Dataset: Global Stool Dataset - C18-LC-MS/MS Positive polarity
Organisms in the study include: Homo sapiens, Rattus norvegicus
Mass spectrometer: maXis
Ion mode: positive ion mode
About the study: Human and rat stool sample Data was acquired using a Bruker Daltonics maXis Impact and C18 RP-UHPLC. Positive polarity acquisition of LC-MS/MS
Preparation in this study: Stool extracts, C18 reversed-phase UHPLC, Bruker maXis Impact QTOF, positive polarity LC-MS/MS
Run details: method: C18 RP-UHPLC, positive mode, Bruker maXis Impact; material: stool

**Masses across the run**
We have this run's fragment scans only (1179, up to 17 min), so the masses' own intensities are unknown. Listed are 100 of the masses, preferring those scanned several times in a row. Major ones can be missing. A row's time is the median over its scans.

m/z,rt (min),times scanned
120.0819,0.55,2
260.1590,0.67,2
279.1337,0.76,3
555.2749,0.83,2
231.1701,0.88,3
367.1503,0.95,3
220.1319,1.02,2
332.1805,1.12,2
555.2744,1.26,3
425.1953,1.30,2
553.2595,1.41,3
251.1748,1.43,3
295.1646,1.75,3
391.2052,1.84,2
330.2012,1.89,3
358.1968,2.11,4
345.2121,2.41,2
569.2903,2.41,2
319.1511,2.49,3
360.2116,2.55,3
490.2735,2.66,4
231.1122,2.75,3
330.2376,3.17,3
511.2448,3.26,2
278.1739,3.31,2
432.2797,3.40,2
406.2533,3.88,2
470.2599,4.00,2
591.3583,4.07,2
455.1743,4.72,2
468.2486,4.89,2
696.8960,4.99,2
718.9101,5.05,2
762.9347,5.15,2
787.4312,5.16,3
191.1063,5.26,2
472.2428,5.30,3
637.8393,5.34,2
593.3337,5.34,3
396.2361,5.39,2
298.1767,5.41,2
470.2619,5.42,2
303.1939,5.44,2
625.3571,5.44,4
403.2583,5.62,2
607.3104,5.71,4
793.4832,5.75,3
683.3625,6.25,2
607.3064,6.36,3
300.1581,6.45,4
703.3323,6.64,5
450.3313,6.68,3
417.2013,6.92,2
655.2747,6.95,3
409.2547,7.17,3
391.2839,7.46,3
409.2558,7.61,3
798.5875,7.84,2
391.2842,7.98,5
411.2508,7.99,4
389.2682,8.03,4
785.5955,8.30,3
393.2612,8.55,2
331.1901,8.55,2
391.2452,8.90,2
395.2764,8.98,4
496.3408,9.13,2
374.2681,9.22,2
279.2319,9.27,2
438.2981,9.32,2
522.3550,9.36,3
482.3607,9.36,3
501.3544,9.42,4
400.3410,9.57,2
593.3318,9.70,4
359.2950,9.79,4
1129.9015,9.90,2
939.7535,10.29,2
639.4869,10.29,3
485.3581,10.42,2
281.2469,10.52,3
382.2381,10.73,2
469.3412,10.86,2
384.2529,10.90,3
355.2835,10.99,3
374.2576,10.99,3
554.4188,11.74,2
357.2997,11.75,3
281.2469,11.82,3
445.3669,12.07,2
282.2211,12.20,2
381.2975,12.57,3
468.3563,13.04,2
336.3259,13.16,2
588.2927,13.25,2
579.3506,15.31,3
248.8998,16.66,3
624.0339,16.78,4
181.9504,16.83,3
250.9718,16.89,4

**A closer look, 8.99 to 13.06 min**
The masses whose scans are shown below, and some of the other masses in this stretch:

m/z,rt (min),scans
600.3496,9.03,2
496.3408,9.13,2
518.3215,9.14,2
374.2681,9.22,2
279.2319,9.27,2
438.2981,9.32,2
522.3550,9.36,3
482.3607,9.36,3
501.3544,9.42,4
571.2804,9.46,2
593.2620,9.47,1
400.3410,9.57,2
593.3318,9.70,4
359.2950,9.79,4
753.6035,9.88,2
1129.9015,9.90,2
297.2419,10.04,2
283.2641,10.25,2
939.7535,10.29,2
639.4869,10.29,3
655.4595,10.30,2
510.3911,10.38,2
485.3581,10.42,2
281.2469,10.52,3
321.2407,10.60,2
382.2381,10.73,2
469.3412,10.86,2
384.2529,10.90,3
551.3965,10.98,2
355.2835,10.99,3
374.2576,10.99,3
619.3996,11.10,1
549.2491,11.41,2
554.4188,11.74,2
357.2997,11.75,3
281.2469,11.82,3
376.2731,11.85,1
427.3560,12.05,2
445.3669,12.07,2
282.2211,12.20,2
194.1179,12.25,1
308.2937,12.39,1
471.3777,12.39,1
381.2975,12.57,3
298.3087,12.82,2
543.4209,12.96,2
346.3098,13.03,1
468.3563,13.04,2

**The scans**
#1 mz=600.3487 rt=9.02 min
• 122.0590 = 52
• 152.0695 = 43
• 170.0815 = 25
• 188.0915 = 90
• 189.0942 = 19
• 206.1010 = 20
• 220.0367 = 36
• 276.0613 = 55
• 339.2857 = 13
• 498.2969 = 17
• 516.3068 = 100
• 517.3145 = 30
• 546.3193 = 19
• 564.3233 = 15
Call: Small ions: 170.0815 C8H12NO3+.

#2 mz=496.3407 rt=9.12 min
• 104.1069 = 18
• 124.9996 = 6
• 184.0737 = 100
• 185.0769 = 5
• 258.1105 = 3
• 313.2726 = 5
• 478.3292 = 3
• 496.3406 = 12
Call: Level 3: LPC 16:0 | C24H50NO7P | [M+H]+.
Assigned peaks:
  104.1069: C5H14NO+
  124.9996: C2H6O4P+
  184.0737: C5H15NO4P+
  313.2726: C19H37O3+
  496.3406: precursor

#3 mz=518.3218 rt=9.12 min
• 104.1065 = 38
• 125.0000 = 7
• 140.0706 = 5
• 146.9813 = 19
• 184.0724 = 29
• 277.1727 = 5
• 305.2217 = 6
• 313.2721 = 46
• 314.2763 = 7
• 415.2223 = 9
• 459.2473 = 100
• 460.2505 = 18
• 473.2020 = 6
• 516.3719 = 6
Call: Comes out with scan 2, and the two masses fit one molecule, C24H50NO7P, as [M+H]+ there and [M+Na]+ here. A weak lead: LPC 16:0, C24H50NO7P, [M+Na]+. (p = 0.56).
Assigned peaks:
  104.1065: C5H14NO+
  140.0706: C7H10NO2+
  146.9813: C2H5NaO4P+
  313.2721: C19H37O3+
  415.2223: C19H37NaO6P+
  459.2473: C21H41NaO7P+

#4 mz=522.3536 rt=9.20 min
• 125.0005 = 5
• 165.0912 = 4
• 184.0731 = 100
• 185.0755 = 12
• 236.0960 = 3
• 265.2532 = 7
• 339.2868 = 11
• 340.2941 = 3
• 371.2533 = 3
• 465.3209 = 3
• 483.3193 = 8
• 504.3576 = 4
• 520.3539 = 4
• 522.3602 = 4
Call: Ion formula C26H53NO7P+; adduct and structure open. (p = 0.99).
Assigned peaks:
  125.0005: C2H6O4P+
  184.0731: C5H15NO4P+
  265.2532: C18H33O+
  339.2868: C21H39O3+

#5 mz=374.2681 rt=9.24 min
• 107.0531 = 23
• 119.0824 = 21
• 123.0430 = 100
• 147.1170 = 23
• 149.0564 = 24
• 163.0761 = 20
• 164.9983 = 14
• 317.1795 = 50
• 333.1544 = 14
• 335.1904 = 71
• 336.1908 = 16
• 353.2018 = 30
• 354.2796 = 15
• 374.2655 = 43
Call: Best ion formula, uncertain: C23H36NO3+. Much of the strong signal is not assigned to this ion.

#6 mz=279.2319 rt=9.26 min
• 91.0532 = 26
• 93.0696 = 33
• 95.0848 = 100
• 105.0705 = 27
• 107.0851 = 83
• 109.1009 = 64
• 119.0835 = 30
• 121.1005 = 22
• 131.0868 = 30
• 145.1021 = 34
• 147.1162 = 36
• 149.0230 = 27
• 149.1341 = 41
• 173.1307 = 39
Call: A weak lead: FA 18:3, C18H30O2, [M+H]+.

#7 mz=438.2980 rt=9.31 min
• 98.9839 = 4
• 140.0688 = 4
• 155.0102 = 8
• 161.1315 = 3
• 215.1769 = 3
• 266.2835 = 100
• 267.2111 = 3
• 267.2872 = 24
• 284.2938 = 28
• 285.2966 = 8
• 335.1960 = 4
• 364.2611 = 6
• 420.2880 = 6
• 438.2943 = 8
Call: C21H44NO6P, [M+H]+: LPE O-16:1 or an isomer (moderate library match). Belongs to ether lysophosphatidylethanolamine.
Assigned peaks:
  98.9839: H4O4P+
  155.0102: C3H8O5P+
  266.2835: C18H36N+
  284.2938: C18H38NO+
  364.2611: C18H39NO4P+
  420.2880: C21H43NO5P+
  438.2943: precursor

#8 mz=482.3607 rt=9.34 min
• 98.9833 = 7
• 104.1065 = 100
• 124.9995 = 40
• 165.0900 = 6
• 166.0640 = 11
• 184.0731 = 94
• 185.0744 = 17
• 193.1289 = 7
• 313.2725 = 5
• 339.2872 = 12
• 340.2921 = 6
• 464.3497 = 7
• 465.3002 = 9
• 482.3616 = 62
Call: Probably LPC O-16:0, C24H52NO6P, as [M+H]+. (p = 0.73).
Assigned peaks:
  98.9833: H4O4P+
  104.1065: C5H14NO+
  124.9995: C2H6O4P+
  165.0900: C10H13O2+
  184.0731: C5H15NO4P+
  313.2725: C19H37O3+
  339.2872: C21H39O3+
  464.3497: C24H51NO5P+
  482.3616: precursor

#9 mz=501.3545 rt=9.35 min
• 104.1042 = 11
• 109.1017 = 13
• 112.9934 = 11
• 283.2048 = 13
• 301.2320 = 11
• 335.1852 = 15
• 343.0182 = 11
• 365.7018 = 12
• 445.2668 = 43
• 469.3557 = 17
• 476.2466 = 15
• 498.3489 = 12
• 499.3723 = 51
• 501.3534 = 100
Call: Small ions: 109.1017 C8H13+.

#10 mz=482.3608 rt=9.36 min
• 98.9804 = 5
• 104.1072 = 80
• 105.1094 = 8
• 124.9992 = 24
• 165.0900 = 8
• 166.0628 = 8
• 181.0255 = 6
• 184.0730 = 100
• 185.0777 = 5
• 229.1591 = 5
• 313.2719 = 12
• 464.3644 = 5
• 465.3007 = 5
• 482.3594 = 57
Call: Probably LPC O-16:0, C24H52NO6P, as [M+H]+. (p = 0.71).
Assigned peaks:
  104.1072: C5H14NO+
  124.9992: C2H6O4P+
  165.0900: C10H13O2+
  166.0628: C5H13NO3P+
  181.0255: C5H10O5P+
  184.0730: C5H15NO4P+
  229.1591: C16H21O+
  313.2719: C19H37O3+
  482.3594: precursor

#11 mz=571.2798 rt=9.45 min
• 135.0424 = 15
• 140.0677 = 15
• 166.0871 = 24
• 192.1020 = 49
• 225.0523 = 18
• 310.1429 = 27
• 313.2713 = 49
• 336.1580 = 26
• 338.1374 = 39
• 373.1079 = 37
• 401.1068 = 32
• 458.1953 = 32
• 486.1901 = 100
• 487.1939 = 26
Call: [M+H]+ of C34H38N2O6; a weak lead is O=C(C1C=CC(c2ccc3c(c2)OCO3)C(C=Cc2ccc3c(c2)OCO3)C1C(=O)N1CCCCC1)N1CCCCC1 or something close to it. (p = 0.51). Likely class: Benzodioxoles.
Assigned peaks:
  192.1020: C11H14NO2+
  310.1429: C19H20NO3+
  336.1580: C21H22NO3+
  338.1374: C20H20NO4+
  373.1079: C23H17O5+
  458.1953: C28H28NO5+
  486.1901: C29H28NO6+
Chance of each structure for C34H38N2O6 [M+H]+:
  0.29 O=C(C1C=CC(c2ccc3c(c2)OCO3)C(C=Cc2ccc3c(c2)OCO3)C1C(=O)N1CCCCC1)N1CCCCC1
  0.13 O=C(C1C=CC(c2ccc3c(c2)OCO3)C(C(=O)N2CCCCC2)C1C=Cc1ccc2c(c1)OCO2)N1CCCCC1
  0.05 Pipercyclobutanamide A(rel), O=C(C=CC1C(C=Cc2ccc3c(c2)OCO3)C(C(=O)N2CCCCC2)C1c1ccc2c(c1)OCO2)N1CCCCC1
  0.05 O=C(C=CC1C(c2ccc3c(c2)OCO3)C=CC(C(=O)N2CCCCC2)C1c1ccc2c(c1)OCO2)N1CCCCC1
  0.03 O=C(C1C(C=Cc2ccc3c(c2)OCO3)C(C=Cc2ccc3c(c2)OCO3)C1C(=O)N1CCCCC1)N1CCCCC1
  0.45 something else

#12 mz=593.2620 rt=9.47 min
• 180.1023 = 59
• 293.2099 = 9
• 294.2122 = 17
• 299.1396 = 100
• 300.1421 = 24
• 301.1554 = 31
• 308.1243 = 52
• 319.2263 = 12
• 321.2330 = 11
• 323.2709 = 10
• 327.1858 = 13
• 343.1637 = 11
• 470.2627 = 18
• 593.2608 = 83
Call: Comes out with scan 11, and together they fit one molecule, C34H38N2O6, as [M+H]+ there and [M+Na]+ here. So this ion is probably C34H38N2NaO6+.
Assigned peaks:
  180.1023: C10H14NO2+
  308.1243: C17H19NNaO3+
  319.2263: C20H31O3+
  321.2330: C22H29N2+
  327.1858: C23H23N2+
  593.2608: precursor

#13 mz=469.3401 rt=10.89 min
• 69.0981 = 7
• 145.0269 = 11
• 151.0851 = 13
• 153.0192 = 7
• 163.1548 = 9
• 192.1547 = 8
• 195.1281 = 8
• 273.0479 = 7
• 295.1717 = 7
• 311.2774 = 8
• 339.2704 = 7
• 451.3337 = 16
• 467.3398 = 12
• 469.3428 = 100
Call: Best ion formula, uncertain: C29H45N2O3+. A better scan would help confirm this.

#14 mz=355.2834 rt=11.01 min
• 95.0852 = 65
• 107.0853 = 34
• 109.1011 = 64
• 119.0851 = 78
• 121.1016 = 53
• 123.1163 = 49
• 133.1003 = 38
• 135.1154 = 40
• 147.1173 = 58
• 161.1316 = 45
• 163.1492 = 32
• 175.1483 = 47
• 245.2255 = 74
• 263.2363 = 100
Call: Level 3: C21H38O4 | [M+H]+ | MG 18:2 or isomer. Double-bond position and branching are not determined. Belongs to monoacylglycerol.
Assigned peaks:
  95.0852: C7H11+
  107.0853: C8H11+
  109.1011: C8H13+
  119.0851: C9H11+
  121.1016: C9H13+
  123.1163: C9H15+
  133.1003: C10H13+
  135.1154: C10H15+
  147.1173: C11H15+
  161.1316: C12H17+
  175.1483: C13H19+
  245.2255: C18H29+
  263.2363: C18H31O+

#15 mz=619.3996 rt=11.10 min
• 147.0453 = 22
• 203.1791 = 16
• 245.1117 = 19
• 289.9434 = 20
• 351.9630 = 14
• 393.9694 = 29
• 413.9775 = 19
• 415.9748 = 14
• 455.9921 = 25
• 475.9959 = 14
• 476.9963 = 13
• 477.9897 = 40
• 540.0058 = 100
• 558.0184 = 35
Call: Best ion formula, uncertain: C39H55O6+. Much of the strong signal is not assigned to this ion.

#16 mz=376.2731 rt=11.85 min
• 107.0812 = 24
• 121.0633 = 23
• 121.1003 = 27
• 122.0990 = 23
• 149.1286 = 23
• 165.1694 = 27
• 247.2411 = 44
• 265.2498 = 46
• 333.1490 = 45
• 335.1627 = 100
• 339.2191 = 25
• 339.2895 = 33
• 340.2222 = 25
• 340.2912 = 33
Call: Small ions: 121.1003 C9H13+, 107.0812 C3H11N2O2+.

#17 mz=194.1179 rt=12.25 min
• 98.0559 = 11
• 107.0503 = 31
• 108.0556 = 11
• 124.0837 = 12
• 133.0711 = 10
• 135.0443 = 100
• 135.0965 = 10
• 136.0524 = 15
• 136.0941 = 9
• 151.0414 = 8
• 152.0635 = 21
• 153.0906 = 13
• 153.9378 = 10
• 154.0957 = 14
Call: Ion formula C11H16NO2+; adduct and structure open. (p = 0.94).
Assigned peaks:
  135.0443: C8H7O2+
  136.0524: C8H8O2+•
  153.0906: C9H13O2+

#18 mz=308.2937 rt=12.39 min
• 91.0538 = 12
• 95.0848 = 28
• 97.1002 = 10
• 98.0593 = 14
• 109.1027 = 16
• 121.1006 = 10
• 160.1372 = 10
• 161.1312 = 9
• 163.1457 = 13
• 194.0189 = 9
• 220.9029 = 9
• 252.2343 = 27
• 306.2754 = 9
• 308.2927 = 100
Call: Best ion formula, uncertain: C20H38NO+.

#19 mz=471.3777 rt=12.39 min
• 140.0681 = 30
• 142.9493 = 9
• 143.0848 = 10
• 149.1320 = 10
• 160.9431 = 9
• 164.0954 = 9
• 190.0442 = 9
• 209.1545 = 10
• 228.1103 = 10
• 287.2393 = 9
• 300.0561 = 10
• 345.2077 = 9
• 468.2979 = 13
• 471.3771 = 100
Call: Small ions: 149.1320 C11H17+, 143.0848 C11H11+.

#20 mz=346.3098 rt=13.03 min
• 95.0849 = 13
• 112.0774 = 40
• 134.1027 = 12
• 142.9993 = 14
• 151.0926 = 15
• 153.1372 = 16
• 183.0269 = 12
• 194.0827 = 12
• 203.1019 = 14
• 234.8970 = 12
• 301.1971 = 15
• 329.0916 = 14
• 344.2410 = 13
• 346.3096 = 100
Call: Small ions: 95.0849 C7H11+.

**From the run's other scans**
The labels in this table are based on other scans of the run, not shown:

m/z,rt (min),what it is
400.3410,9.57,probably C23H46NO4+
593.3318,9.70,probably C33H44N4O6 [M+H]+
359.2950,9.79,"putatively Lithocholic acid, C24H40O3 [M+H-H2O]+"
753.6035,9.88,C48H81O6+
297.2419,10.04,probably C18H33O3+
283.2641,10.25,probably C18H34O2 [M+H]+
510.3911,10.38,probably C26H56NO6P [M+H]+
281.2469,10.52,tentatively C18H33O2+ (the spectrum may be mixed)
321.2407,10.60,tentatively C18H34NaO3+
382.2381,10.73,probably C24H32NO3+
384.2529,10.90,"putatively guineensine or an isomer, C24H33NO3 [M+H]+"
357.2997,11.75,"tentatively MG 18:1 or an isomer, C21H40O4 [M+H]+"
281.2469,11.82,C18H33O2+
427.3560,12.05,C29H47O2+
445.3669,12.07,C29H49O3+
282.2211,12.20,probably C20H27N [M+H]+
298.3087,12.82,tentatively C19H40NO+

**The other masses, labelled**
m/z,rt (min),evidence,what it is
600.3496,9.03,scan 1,unlabelled
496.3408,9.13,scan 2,"LPC 16:0, C24H50NO7P [M+H]+"
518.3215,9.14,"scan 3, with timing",probably [M+Na]+ of the molecule that gives 496.3408 (LPC 16:0)
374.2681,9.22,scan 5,tentatively C23H36NO3+ (the spectrum may be mixed)
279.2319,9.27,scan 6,"tentatively FA 18:3, C18H30O2 [M+H]+"
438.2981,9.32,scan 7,"tentatively LPE O-16:1 or an isomer, C21H44NO6P [M+H]+"
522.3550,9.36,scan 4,C26H53NO7P+
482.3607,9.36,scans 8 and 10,"likely LPC O-16:0, C24H52NO6P [M+H]+"
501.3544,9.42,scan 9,unlabelled
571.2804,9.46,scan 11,"tentatively O=C(C1C=CC(c2ccc3c(c2)OCO3)C(C=Cc2ccc3c(c2)OCO3)C1C(=O)N1CCCCC1)N1CCCCC1 or an isomer, C34H38N2O6 [M+H]+"
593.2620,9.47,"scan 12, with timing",probably [M+Na]+ of the molecule that gives 571.2804 (C34H38N2O6)
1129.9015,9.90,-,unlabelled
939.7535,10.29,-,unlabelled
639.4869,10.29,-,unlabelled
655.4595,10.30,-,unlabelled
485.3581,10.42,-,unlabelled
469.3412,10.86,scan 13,tentatively C29H45N2O3+
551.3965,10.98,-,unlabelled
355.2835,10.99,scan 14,"tentatively MG 18:2 or an isomer, C21H38O4 [M+H]+"
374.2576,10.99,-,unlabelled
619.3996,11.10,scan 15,tentatively C39H55O6+ (the spectrum may be mixed)
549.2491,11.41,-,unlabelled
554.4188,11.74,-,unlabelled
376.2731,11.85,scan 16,unlabelled
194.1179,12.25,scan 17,C11H16NO2+
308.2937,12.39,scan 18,tentatively C20H38NO+
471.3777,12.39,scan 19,unlabelled
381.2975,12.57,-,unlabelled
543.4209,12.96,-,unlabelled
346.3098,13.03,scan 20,unlabelled
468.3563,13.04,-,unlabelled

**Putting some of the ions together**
- At 9.13 min, 2 masses probably come from one molecule, LPC 16:0 (C24H50NO7P): 496.3408 [M+H]+ and 518.3215 [M+Na]+.
- At 9.46 min, 2 masses probably come from one molecule, tentatively O=C(C1C=CC(c2ccc3c(c2)OCO3)C(C=Cc2ccc3c(c2)OCO3)C1C(=O)N1CCCCC1)N1CCCCC1 or an isomer (C34H38N2O6): 571.2804 [M+H]+ and 593.2620 [M+Na]+.